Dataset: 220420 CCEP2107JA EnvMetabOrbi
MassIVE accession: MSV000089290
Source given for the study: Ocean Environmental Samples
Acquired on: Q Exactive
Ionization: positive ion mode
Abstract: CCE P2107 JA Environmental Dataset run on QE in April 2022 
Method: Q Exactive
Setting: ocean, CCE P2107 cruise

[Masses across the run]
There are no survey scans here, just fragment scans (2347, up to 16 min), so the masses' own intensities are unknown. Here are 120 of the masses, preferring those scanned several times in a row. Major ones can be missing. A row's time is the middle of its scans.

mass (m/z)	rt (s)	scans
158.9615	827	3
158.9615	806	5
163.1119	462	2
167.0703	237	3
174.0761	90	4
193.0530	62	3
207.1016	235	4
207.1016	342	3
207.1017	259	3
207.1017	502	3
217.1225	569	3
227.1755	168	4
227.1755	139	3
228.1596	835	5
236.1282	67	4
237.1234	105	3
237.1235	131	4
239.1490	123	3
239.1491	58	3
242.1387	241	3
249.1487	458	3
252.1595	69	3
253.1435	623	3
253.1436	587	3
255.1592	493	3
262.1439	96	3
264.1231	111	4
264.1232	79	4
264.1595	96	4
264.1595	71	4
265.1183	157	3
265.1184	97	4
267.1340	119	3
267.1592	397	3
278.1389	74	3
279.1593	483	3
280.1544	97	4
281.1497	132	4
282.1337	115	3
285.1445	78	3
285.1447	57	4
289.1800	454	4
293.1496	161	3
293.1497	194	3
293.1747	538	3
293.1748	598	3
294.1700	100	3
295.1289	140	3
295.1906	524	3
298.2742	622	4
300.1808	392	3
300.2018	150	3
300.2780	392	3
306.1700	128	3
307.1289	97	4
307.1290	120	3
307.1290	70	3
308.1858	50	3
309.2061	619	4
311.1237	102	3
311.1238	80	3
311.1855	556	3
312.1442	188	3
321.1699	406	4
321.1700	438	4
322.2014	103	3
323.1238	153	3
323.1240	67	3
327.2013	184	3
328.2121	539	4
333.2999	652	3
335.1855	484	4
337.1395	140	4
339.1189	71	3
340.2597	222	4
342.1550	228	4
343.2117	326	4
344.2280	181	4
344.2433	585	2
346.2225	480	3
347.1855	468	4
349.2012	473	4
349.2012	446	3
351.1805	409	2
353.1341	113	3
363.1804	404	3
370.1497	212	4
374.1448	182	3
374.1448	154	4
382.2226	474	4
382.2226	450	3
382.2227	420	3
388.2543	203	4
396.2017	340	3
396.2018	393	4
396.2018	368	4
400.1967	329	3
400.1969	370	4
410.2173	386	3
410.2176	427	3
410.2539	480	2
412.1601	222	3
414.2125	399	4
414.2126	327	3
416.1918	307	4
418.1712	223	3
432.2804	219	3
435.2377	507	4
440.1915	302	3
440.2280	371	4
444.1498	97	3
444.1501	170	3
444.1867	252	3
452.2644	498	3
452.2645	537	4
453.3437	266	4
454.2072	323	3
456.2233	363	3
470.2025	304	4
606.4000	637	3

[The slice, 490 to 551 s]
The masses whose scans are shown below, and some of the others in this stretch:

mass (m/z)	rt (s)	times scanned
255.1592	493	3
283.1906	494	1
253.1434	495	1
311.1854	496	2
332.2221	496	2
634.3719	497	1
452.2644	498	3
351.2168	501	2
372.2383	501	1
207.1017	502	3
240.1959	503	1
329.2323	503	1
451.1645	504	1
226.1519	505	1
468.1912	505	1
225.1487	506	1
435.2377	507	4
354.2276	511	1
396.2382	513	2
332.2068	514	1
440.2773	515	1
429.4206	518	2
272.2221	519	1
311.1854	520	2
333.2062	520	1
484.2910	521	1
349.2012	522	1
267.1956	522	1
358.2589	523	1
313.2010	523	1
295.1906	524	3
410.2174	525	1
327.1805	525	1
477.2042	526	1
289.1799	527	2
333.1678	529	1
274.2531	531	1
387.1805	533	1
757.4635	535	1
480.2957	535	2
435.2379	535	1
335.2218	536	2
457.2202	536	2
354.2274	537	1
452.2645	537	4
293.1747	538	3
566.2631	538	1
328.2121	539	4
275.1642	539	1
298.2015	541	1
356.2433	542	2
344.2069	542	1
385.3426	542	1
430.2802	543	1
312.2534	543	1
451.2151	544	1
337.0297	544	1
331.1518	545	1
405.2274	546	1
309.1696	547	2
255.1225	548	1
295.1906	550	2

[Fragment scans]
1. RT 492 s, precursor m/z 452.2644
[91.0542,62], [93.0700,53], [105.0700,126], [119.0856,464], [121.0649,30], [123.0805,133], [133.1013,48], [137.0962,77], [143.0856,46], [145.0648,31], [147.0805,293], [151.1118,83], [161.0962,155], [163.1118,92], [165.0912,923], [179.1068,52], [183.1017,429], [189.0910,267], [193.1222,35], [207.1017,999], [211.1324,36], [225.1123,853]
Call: Ion C24H38NO7+, likely [M+NH4]+ of C24H34O7; structure open.
Peak assignments:
- 91.0542 C7H7+
- 93.0700 C7H9+
- 105.0700 C8H9+
- 119.0856 C9H11+
- 123.0805 C8H11O+
- 133.1013 C10H13+
- 137.0962 C9H13O+
- 143.0856 C11H11+
- 147.0805 C10H11O+
- 151.1118 C10H15O+
- 161.0962 C11H13O+
- 163.1118 C11H15O+
- 165.0912 C10H13O2+
- 179.1068 C11H15O2+
- 183.1017 C10H15O3+
- 189.0910 C12H13O2+
- 207.1017 C12H15O3+
- 225.1123 C12H17O4+

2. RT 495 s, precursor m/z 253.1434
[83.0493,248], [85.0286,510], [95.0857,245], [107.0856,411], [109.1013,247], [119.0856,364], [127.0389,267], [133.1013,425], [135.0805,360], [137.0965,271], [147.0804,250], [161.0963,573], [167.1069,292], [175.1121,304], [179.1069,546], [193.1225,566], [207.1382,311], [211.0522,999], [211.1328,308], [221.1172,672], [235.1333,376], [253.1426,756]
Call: The ion is C14H21O4+.
Peak assignments:
- 83.0493 C5H7O+ loss of C9H14O3
- 85.0286 C4H5O2+ loss of C10H16O2
- 95.0857 C7H11+ loss of C7H10O4
- 107.0856 C8H11+ loss of C6H10O4
- 109.1013 C8H13+ loss of C6H8O4
- 119.0856 C9H11+ loss of C5H10O4
- 127.0389 C6H7O3+ loss of C8H14O
- 133.1013 C10H13+ loss of C4H8O4
- 135.0805 C9H11O+ loss of C5H10O3
- 137.0965 C9H13O+ loss of C5H8O3
- 147.0804 C10H11O+ loss of C4H10O3
- 161.0963 C11H13O+ loss of C3H8O3
- 167.1069 C10H15O2+ loss of C4H6O2
- 175.1121 C12H15O+ loss of C2H6O3
- 179.1069 C11H15O2+ loss of C3H6O2
- 193.1225 C12H17O2+ loss of C2H4O2
- 207.1382 C13H19O2+ loss of CH2O2
- 211.1328 C12H19O3+ loss of C2H2O
- 221.1172 C13H17O3+ loss of CH4O
- 235.1333 C14H19O3+ loss of H2O
- 253.1426 precursor

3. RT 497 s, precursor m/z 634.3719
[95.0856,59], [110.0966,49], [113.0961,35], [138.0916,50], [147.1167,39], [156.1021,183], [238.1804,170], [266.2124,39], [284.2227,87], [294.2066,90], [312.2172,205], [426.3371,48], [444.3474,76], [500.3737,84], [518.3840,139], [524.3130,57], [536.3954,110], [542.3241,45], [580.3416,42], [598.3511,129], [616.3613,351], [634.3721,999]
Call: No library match. Candidate ion formulas, none certain: C36H53NNaO7+ 0.53; C33H57KNO8+ 0.47. The first would be C36H53NO7 as [M+Na]+. If C36H53NNaO7+: assigned product ions: 616.3613 C36H51NNaO6+, 542.3241 C33H45NNaO4+, 500.3737 C31H50NO4+, 444.3474 C28H46NO3+, 426.3371 C28H44NO2+, 312.2172 C17H30NO4+, 294.2066 C17H28NO3+, 284.2227 C16H30NO3+, 266.2124 C16H28NO2+, 238.1804 C14H24NO2+, 156.1021 C8H14NO2+, 147.1167 C11H15+, 138.0916 C8H12NO+, 113.0961 C7H13O+, 110.0966 C7H12N+, 95.0856 C7H11+. Mass differences fit H2O to 616.3613, 2 H2O to 598.3511, 3 H2O to 580.3416.

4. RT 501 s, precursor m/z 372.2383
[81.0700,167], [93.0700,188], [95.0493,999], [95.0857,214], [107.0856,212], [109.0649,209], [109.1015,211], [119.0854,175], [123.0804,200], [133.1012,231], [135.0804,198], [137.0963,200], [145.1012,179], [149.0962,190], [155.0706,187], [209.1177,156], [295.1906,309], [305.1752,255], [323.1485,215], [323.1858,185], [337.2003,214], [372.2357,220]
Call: Best ion formula, uncertain: C19H34NO6+.
Possible structures for C19H30O6 [M+NH4]+ (probability):
- C=C(C)CC1OC(=O)CC(O)CCC(C)(O)C(OC(C)=O)C=CC1C (0.10)
- C=C(C)C1OC(=O)CCC(O)CCC(C)(O)C(OC(C)=O)C=CC1C (0.08)
- not listed (0.82)
Peak assignments:
- 81.0700 C6H9+
- 93.0700 C7H9+
- 95.0493 C6H7O+
- 95.0857 C7H11+
- 107.0856 C8H11+
- 109.0649 C7H9O+
- 109.1015 C8H13+
- 119.0854 C9H11+
- 123.0804 C8H11O+
- 133.1012 C10H13+
- 135.0804 C9H11O+
- 137.0963 C9H13O+
- 145.1012 C11H13+
- 149.0962 C10H13O+
- 155.0706 C8H11O3+
- 209.1177 C12H17O3+ loss of C7H17NO3
- 295.1906 C17H27O4+ loss of C2H7NO2
- 305.1752 C18H25O4+
- 323.1858 C18H27O5+
- 337.2003 C19H29O5+ loss of H2O + NH3
- 372.2357 precursor

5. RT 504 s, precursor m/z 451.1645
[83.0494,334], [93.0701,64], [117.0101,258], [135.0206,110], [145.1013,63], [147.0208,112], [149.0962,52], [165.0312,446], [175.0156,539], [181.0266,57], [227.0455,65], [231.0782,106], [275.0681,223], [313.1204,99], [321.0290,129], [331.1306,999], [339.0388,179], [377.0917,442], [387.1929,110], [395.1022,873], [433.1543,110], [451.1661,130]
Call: Best ion formula, uncertain: C19H33O8P2+.
Peak assignments:
- 83.0494 C5H7O+
- 93.0701 C7H9+
- 135.0206 C4H8O3P+
- 145.1013 C11H13+
- 147.0208 C5H8O3P+
- 149.0962 C10H13O+
- 165.0312 C5H10O4P+
- 175.0156 C6H8O4P+
- 181.0266 C5H10O5P+
- 231.0782 C10H16O4P+
- 313.1204 C15H22O5P+ loss of C4H11O3P
- 321.0290 C11H15O7P2+ loss of C8H18O
- 339.0388 C11H17O8P2+ loss of C8H16
- 377.0917 C15H23O7P2+ loss of C4H10O
- 395.1022 C15H25O8P2+ loss of C4H8
- 433.1543 C19H31O7P2+ loss of H2O
- 451.1661 precursor

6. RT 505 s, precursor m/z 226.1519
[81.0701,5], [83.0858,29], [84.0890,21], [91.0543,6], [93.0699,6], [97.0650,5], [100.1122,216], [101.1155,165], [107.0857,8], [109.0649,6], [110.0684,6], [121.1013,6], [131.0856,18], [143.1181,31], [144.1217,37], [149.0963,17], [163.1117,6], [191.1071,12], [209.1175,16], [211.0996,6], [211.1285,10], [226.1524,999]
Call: The ion is C13H21O3+. The selected precursor is its M+1 isotope peak.

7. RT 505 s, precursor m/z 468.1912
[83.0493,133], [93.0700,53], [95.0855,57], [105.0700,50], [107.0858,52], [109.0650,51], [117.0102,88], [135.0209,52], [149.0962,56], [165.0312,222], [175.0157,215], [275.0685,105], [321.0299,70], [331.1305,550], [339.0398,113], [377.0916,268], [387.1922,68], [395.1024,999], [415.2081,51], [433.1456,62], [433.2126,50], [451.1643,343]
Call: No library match. Formula: undetermined. Mass differences fit NH3 to 451.1643. Small ions: 149.0962 C10H13O+, 109.0650 C7H9O+, 107.0858 C8H11+, 105.0700 C8H9+, 95.0855 C7H11+, 93.0700 C7H9+, 83.0493 C5H7O+.

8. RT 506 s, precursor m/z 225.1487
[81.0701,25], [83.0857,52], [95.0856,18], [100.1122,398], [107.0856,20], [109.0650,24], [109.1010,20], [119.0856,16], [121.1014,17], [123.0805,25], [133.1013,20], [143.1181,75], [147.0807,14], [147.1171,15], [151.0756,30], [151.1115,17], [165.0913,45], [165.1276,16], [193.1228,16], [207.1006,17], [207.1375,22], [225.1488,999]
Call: Ion C13H21O3+, likely [M+H]+ of C13H20O3; structure open.

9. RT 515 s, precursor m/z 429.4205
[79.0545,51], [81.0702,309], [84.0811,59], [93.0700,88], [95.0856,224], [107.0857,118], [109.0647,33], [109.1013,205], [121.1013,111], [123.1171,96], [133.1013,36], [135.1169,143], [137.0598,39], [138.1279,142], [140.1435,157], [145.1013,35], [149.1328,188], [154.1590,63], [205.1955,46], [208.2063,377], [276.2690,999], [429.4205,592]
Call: [M+H]+ of C29H52N2; a weak lead is CC(C)=CCNCCCCN(CC=C(C)C)CC1C(C)=CCC2C(C)(C)CCCC12C or something close to it.
Possible structures for C29H52N2 [M+H]+ (probability):
- CC(C)=CCNCCCCN(CC=C(C)C)CC1C(C)=CCC2C(C)(C)CCCC12C (0.19)
- CC(C)=CCCC(C)=CCCC(C)=CCNCCCCNCC=C(C)CCC=C(C)C (in silico) (0.10)
- not listed (0.71)
Peak assignments:
- 79.0545 C6H7+
- 81.0702 C6H9+
- 84.0811 C5H10N+
- 93.0700 C7H9+
- 95.0856 C7H11+
- 107.0857 C8H11+
- 109.1013 C8H13+
- 121.1013 C9H13+
- 123.1171 C9H15+
- 135.1169 C10H15+
- 138.1279 C9H16N+
- 140.1435 C9H18N+
- 149.1328 C11H17+
- 154.1590 C10H20N+
- 205.1955 C15H25+
- 208.2063 C14H26N+
- 276.2690 C19H34N+ loss of C10H19N
- 429.4205 precursor

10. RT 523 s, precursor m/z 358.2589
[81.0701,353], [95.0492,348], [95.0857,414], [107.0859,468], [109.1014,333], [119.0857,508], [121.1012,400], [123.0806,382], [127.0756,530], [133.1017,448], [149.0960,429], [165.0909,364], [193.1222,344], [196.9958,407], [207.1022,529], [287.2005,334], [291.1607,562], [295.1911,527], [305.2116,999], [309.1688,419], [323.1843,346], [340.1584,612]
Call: Best ion formula, uncertain: C19H36NO5+.
Peak assignments:
- 81.0701 C6H9+
- 95.0492 C6H7O+
- 95.0857 C7H11+
- 107.0859 C8H11+
- 109.1014 C8H13+
- 119.0857 C9H11+
- 121.1012 C9H13+
- 123.0806 C8H11O+
- 127.0756 C7H11O2+
- 133.1017 C10H13+
- 149.0960 C10H13O+
- 165.0909 C10H13O2+
- 193.1222 C12H17O2+
- 287.2005 C19H27O2+
- 295.1911 C17H27O4+
- 305.2116 C19H29O3+ loss of 2 H2O + NH3

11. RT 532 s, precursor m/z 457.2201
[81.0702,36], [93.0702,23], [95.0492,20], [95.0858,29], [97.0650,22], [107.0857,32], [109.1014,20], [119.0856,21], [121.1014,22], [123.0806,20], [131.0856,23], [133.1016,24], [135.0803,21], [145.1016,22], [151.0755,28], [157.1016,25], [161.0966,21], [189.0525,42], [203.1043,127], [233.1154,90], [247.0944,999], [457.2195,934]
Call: Ion C24H34NaO7+, likely [M+Na]+ of C24H34O7; structure open.
Peak assignments:
- 189.0525 C9H10NaO3+
- 203.1043 C11H16NaO2+
- 233.1154 C12H18NaO3+
- 247.0944 C12H16NaO4+
- 457.2195 precursor

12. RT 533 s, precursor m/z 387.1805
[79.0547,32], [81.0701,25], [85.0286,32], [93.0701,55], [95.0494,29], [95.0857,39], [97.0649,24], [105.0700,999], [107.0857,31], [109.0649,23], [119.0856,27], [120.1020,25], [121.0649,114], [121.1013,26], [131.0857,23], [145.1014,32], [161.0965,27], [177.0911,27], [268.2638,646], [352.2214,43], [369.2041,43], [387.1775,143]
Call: Tentatively Cc1ccc(C2OC3COC(c4ccc(C)cc4)OC3C(C(O)CO)O2)cc1 (C22H26O6, [M+H]+).
Possible structures for C22H26O6 [M+H]+ (probability):
- Cc1ccc(C2OC3COC(c4ccc(C)cc4)OC3C(C(O)CO)O2)cc1 (0.64)
- not listed (0.36)
Peak assignments:
- 93.0701 C7H9+
- 105.0700 C8H9+
- 121.0649 C8H9O+
- 387.1775 precursor

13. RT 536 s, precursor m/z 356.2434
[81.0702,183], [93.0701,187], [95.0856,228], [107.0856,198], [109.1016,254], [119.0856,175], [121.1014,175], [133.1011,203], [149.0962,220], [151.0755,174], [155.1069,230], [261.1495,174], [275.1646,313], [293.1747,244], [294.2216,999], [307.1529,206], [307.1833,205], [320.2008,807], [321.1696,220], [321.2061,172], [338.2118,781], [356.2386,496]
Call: Best ion formula, uncertain: C19H34NO5+.
Peak assignments:
- 81.0702 C6H9+
- 93.0701 C7H9+
- 95.0856 C7H11+
- 107.0856 C8H11+
- 109.1016 C8H13+
- 119.0856 C9H11+
- 121.1014 C9H13+
- 133.1011 C10H13+
- 149.0962 C10H13O+
- 151.0755 C9H11O2+
- 155.1069 C9H15O2+
- 261.1495 C16H21O3+
- 275.1646 C17H23O3+
- 293.1747 C17H25O4+

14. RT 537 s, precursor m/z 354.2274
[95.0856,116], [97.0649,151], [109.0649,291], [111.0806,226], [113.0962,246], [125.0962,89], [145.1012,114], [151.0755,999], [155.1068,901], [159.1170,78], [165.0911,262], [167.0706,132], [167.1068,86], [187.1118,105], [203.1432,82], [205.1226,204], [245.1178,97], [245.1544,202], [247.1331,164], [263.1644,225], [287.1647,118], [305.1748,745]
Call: Ion C19H32NO5+, likely [M+NH4]+ of C19H28O5; structure open.
Peak assignments:
- 95.0856 C7H11+
- 97.0649 C6H9O+
- 109.0649 C7H9O+
- 111.0806 C7H11O+
- 113.0962 C7H13O+
- 125.0962 C8H13O+
- 145.1012 C11H13+
- 151.0755 C9H11O2+
- 155.1068 C9H15O2+ loss of C10H17NO3
- 159.1170 C12H15+ loss of C7H17NO5
- 165.0911 C10H13O2+ loss of C9H19NO3
- 167.0706 C9H11O3+ loss of C10H21NO2
- 167.1068 C10H15O2+ loss of C9H17NO3
- 187.1118 C13H15O+
- 203.1432 C14H19O+ loss of C5H13NO4
- 205.1226 C13H17O2+ loss of C6H15NO3
- 245.1544 C16H21O2+
- 263.1644 C16H23O3+ loss of C3H9NO2
- 287.1647 C18H23O3+
- 305.1748 C18H25O4+

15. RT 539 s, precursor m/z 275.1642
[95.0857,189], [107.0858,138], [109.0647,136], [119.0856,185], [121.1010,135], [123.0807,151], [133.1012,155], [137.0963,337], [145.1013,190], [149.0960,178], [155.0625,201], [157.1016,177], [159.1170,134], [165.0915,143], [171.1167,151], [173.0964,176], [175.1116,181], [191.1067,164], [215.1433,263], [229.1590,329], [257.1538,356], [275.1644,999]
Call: The ion is C17H23O3+.
Peak assignments:
- 95.0857 C7H11+ loss of C10H12O3
- 107.0858 C8H11+ loss of C9H12O3
- 109.0647 C7H9O+ loss of C10H14O2
- 119.0856 C9H11+ loss of C8H12O3
- 121.1010 C9H13+ loss of C8H10O3
- 123.0807 C8H11O+ loss of C9H12O2
- 133.1012 C10H13+ loss of C7H10O3
- 137.0963 C9H13O+ loss of C8H10O2
- 145.1013 C11H13+ loss of C6H10O3
- 149.0960 C10H13O+ loss of C7H10O2
- 157.1016 C12H13+ loss of C5H10O3
- 159.1170 C12H15+ loss of C5H8O3
- 165.0915 C10H13O2+ loss of C7H10O
- 171.1167 C13H15+ loss of C4H8O3
- 173.0964 C12H13O+ loss of C5H10O2
- 175.1116 C12H15O+ loss of C5H8O2
- 191.1067 C12H15O2+ loss of C5H8O
- 215.1433 C15H19O+ loss of C2H4O2
- 229.1590 C16H21O+ loss of CH2O2
- 257.1538 C17H21O2+ loss of H2O
- 275.1644 precursor

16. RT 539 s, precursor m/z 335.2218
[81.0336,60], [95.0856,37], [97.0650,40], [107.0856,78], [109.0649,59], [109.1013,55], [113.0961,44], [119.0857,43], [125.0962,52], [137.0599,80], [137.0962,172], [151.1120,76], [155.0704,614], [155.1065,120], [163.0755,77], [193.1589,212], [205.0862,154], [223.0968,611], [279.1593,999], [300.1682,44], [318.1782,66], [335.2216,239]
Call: Ion C20H31O4+, likely [M+H]+ of C20H30O4; structure open.
Peak assignments:
- 81.0336 C5H5O+
- 97.0650 C6H9O+
- 107.0856 C8H11+
- 109.0649 C7H9O+
- 109.1013 C8H13+
- 113.0961 C7H13O+
- 119.0857 C9H11+
- 125.0962 C8H13O+
- 137.0599 C8H9O2+ loss of C12H22O2
- 137.0962 C9H13O+ loss of C11H18O3
- 151.1120 C10H15O+ loss of C10H16O3
- 155.0704 C8H11O3+ loss of C12H20O
- 155.1065 C9H15O2+ loss of C11H16O2
- 163.0755 C10H11O2+ loss of C10H20O2
- 193.1589 C13H21O+ loss of C7H10O3
- 205.0862 C12H13O3+ loss of C8H18O
- 223.0968 C12H15O4+ loss of C8H16
- 279.1593 C16H23O4+ loss of C4H8
- 335.2216 precursor

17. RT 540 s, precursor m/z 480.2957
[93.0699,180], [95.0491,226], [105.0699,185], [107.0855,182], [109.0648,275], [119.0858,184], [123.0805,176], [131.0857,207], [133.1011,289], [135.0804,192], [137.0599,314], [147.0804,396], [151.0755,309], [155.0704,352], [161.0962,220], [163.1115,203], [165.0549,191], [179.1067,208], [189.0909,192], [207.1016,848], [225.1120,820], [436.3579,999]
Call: Best ion formula, uncertain: C26H42NO7+.
Peak assignments:
- 93.0699 C7H9+
- 95.0491 C6H7O+
- 105.0699 C8H9+
- 107.0855 C8H11+
- 109.0648 C7H9O+
- 119.0858 C9H11+
- 123.0805 C8H11O+
- 131.0857 C10H11+
- 133.1011 C10H13+
- 135.0804 C9H11O+
- 137.0599 C8H9O2+
- 147.0804 C10H11O+
- 151.0755 C9H11O2+
- 155.0704 C8H11O3+
- 161.0962 C11H13O+
- 163.1115 C11H15O+
- 165.0549 C9H9O3+
- 179.1067 C11H15O2+
- 189.0909 C12H13O2+
- 207.1016 C12H15O3+
- 225.1120 C12H17O4+

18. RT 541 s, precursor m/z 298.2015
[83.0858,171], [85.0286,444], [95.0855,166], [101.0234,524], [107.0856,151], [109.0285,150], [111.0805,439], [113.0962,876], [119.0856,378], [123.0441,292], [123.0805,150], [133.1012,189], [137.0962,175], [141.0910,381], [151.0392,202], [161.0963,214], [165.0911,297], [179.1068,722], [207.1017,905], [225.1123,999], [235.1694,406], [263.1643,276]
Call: The ion is C16H28NO4+.
Peak assignments:
- 83.0858 C6H11+
- 85.0286 C4H5O2+
- 95.0855 C7H11+
- 101.0234 C4H5O3+ loss of C12H23NO
- 107.0856 C8H11+ loss of C8H17NO4
- 109.0285 C6H5O2+ loss of C10H23NO2
- 111.0805 C7H11O+ loss of C9H17NO3
- 113.0962 C7H13O+ loss of C9H15NO3
- 119.0856 C9H11+ loss of C7H17NO4
- 123.0441 C7H7O2+ loss of C9H21NO2
- 123.0805 C8H11O+ loss of C8H17NO3
- 133.1012 C10H13+ loss of C6H15NO4
- 137.0962 C9H13O+ loss of C7H15NO3
- 141.0910 C8H13O2+ loss of C8H15NO2
- 151.0392 C8H7O3+
- 161.0963 C11H13O+
- 165.0911 C10H13O2+ loss of C6H15NO2
- 179.1068 C11H15O2+ loss of C5H13NO2
- 225.1123 C12H17O4+ loss of C4H11N
- 235.1694 C15H23O2+ loss of CH5NO2
- 263.1643 C16H23O3+ loss of H2O + NH3

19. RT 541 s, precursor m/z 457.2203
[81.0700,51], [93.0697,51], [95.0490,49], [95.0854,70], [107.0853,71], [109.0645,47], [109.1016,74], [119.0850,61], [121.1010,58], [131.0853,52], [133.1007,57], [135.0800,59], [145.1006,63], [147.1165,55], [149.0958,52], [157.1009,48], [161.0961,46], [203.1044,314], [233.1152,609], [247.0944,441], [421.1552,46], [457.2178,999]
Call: Ion C24H34NaO7+, likely [M+Na]+ of C24H34O7; structure open.
Peak assignments:
- 81.0700 C6H9+
- 93.0697 C7H9+
- 95.0490 C6H7O+
- 95.0854 C7H11+
- 107.0853 C8H11+
- 109.0645 C7H9O+
- 109.1016 C8H13+
- 119.0850 C9H11+
- 121.1010 C9H13+
- 131.0853 C10H11+
- 133.1007 C10H13+
- 135.0800 C9H11O+
- 145.1006 C11H13+
- 147.1165 C11H15+
- 149.0958 C10H13O+
- 157.1009 C12H13+
- 161.0961 C11H13O+
- 203.1044 C11H16NaO2+
- 233.1152 C12H18NaO3+
- 247.0944 C12H16NaO4+
- 457.2178 precursor

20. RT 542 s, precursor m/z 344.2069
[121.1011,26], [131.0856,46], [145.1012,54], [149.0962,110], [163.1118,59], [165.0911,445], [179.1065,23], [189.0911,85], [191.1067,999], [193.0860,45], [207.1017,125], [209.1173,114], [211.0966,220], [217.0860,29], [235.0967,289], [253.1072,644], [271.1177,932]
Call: Ion C17H30NO6+, likely [M+NH4]+ of C17H26O6; structure open. Some main peaks are unassigned, so the spectrum may be mixed.

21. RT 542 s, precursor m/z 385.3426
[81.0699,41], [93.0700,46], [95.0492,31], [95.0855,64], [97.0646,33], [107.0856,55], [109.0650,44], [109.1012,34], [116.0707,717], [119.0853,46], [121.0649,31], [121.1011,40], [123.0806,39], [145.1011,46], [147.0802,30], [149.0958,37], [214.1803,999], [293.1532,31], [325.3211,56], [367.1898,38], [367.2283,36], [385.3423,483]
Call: Ion C22H45N2O3+, likely [M+H]+ of C22H44N2O3; structure open.
Peak assignments:
- 81.0699 C6H9+
- 93.0700 C7H9+
- 95.0855 C7H11+
- 107.0856 C8H11+
- 109.0650 C7H9O+
- 116.0707 C5H10NO2+
- 119.0853 C9H11+
- 121.1011 C9H13+
- 145.1011 C11H13+
- 214.1803 C12H24NO2+ loss of C10H21NO
- 325.3211 C20H41N2O+ loss of C2H4O2
- 385.3423 precursor

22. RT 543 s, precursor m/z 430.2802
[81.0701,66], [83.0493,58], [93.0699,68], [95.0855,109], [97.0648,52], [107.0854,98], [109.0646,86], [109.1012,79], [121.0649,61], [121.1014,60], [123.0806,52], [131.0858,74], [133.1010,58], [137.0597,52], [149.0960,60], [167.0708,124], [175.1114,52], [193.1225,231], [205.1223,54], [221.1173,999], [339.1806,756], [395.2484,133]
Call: Best ion formula, uncertain: C22H40NO7+.
Peak assignments:
- 81.0701 C6H9+
- 83.0493 C5H7O+
- 93.0699 C7H9+
- 95.0855 C7H11+
- 97.0648 C6H9O+
- 107.0854 C8H11+
- 109.0646 C7H9O+
- 109.1012 C8H13+
- 121.0649 C8H9O+
- 121.1014 C9H13+
- 123.0806 C8H11O+
- 131.0858 C10H11+
- 133.1010 C10H13+
- 137.0597 C8H9O2+
- 149.0960 C10H13O+
- 167.0708 C9H11O3+
- 175.1114 C12H15O+
- 193.1225 C12H17O2+
- 205.1223 C13H17O2+
- 221.1173 C13H17O3+

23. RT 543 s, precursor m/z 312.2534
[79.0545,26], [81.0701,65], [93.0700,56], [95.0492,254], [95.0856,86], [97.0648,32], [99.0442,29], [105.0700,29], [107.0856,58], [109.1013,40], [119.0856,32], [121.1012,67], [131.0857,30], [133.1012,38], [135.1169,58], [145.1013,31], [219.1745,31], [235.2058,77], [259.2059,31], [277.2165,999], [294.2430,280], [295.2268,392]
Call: The ion is C18H34NO3+.
Peak assignments:
- 81.0701 C6H9+
- 93.0700 C7H9+
- 95.0492 C6H7O+
- 95.0856 C7H11+
- 107.0856 C8H11+
- 121.1012 C9H13+ loss of C9H21NO3
- 135.1169 C10H15+ loss of C8H19NO3
- 235.2058 C16H27O+ loss of C2H7NO2
- 277.2165 C18H29O2+ loss of H2O + NH3
- 294.2430 C18H32NO2+ loss of H2O
- 295.2268 C18H31O3+ loss of NH3

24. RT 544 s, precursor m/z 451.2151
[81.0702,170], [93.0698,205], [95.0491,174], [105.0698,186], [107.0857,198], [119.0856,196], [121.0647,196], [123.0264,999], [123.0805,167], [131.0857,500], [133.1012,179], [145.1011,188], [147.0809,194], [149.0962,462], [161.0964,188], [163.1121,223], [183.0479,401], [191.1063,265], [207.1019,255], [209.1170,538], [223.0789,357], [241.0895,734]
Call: Best ion formula, uncertain: C24H35O6S+.
Peak assignments:
- 81.0702 C6H9+
- 93.0698 C7H9+
- 95.0491 C6H7O+
- 105.0698 C8H9+
- 107.0857 C8H11+
- 119.0856 C9H11+
- 121.0647 C8H9O+
- 123.0264 C7H7S+
- 123.0805 C8H11O+
- 131.0857 C10H11+
- 133.1012 C10H13+
- 145.1011 C11H13+
- 147.0809 C10H11O+
- 149.0962 C10H13O+
- 161.0964 C11H13O+
- 163.1121 C11H15O+
- 183.0479 C9H11O2S+
- 191.1063 C12H15O2+
- 207.1019 C12H15O3+
- 209.1170 C12H17O3+
- 223.0789 C12H15O2S+
- 241.0895 C12H17O3S+

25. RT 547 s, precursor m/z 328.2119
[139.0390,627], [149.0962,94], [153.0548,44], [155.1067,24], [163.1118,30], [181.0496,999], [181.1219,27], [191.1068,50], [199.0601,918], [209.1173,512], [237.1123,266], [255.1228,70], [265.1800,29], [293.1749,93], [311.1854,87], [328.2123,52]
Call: Ion C17H30NO5+, likely [M+NH4]+ of C17H26O5; structure open.
Peak assignments:
- 139.0390 C7H7O3+ loss of C10H23NO2
- 149.0962 C10H13O+ loss of C7H17NO4
- 153.0548 C8H9O3+ loss of C9H21NO2
- 199.0601 C9H11O5+ loss of C8H19N
- 209.1173 C12H17O3+ loss of C5H13NO2
- 255.1228 C13H19O5+ loss of C4H11N
- 293.1749 C17H25O4+ loss of H2O + NH3
- 311.1854 C17H27O5+ loss of NH3
- 328.2123 precursor

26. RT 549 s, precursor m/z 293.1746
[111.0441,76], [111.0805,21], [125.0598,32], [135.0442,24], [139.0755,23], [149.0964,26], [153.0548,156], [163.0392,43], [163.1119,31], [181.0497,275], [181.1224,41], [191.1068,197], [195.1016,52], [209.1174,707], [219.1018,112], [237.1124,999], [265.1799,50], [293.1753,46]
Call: Comes out with scan 25, and together they fit one molecule, C17H26O5, as [M+NH4]+ there and [M+H-H2O]+ here. So this ion is probably C17H25O4+.
Peak assignments:
- 111.0441 C6H7O2+ loss of C11H18O2
- 153.0548 C8H9O3+ loss of C9H16O
- 163.0392 C9H7O3+ loss of C8H18O
- 181.0497 C9H9O4+ loss of C8H16
- 181.1224 C11H17O2+ loss of C6H8O2
- 191.1068 C12H15O2+ loss of C5H10O2
- 195.1016 C11H15O3+ loss of C6H10O
- 209.1174 C12H17O3+ loss of C5H8O
- 219.1018 C13H15O3+ loss of C4H10O
- 237.1124 C13H17O4+ loss of C4H8
- 265.1799 C16H25O3+ loss of CO
- 293.1753 precursor

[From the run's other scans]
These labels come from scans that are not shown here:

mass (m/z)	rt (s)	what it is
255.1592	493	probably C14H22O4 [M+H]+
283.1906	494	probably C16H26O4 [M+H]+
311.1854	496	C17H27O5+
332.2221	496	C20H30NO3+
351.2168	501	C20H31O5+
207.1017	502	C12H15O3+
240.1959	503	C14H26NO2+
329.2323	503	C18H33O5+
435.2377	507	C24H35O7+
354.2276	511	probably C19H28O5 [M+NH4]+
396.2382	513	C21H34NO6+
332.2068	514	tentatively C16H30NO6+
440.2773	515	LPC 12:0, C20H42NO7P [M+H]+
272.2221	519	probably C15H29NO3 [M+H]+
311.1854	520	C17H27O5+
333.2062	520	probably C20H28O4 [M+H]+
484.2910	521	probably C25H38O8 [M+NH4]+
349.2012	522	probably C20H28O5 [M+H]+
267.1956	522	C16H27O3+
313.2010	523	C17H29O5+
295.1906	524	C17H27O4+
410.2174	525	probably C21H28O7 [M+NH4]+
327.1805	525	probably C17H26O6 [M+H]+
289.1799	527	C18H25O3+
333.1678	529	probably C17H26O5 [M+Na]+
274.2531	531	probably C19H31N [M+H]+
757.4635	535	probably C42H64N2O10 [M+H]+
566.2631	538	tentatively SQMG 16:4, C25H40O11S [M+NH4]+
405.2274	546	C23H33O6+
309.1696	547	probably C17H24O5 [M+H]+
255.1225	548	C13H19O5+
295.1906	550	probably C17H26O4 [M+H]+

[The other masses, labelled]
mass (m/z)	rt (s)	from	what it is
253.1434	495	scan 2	C14H21O4+
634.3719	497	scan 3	unassigned
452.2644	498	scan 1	probably C24H34O7 [M+NH4]+
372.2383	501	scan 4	tentatively C19H34NO6+
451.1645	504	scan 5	tentatively C19H33O8P2+
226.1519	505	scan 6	perhaps an isotope peak of C13H21O3+
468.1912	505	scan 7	unassigned
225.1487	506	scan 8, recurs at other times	probably C13H20O3 [M+H]+ (perhaps background, or a peak's tail)
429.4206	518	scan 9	tentatively CC(C)=CCNCCCCN(CC=C(C)C)CC1C(C)=CCC2C(C)(C)CCCC12C or an isomer, C29H52N2 [M+H]+
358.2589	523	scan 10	tentatively C19H36NO5+
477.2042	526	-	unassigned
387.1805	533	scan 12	tentatively Cc1ccc(C2OC3COC(c4ccc(C)cc4)OC3C(C(O)CO)O2)cc1, C22H26O6 [M+H]+
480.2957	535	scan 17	tentatively C26H42NO7+
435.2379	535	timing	probably [M+H]+ of the molecule that gives 457.2202 (C24H34O7)
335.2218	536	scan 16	probably C20H30O4 [M+H]+
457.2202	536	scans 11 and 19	probably C24H34O7 [M+Na]+
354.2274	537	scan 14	probably C19H28O5 [M+NH4]+
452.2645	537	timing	probably [M+NH4]+ of the molecule that gives 457.2202 (C24H34O7)
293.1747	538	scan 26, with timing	probably [M+H-H2O]+ of the molecule that gives 328.2121 (C17H26O5)
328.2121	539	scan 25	probably C17H26O5 [M+NH4]+
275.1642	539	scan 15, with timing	probably [M+H-2H2O]+ of the molecule that gives 328.2121 (C17H26O5)
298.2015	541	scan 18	C16H28NO4+
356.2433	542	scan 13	tentatively C19H34NO5+
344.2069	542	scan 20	probably C17H26O6 [M+NH4]+ (the spectrum may be mixed)
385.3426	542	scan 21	probably C22H44N2O3 [M+H]+
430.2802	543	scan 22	tentatively C22H40NO7+
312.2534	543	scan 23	C18H34NO3+
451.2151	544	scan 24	tentatively C24H35O6S+
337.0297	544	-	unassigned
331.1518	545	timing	probably [M+Na]+ of the molecule that gives 309.1696 (C17H24O5)

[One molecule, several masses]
- At 536 s, 3 masses probably come from one molecule, C24H34O7: 457.2202 [M+Na]+, 435.2379 [M+H]+ and 452.2645 [M+NH4]+.
- At 539 s, 3 masses probably come from one molecule, C17H26O5: 328.2121 [M+NH4]+, 293.1747 [M+H-H2O]+ and 275.1642 [M+H-2H2O]+.
- At 547 s, 2 masses probably come from one molecule, C17H24O5: 309.1696 [M+H]+ and 331.1518 [M+Na]+.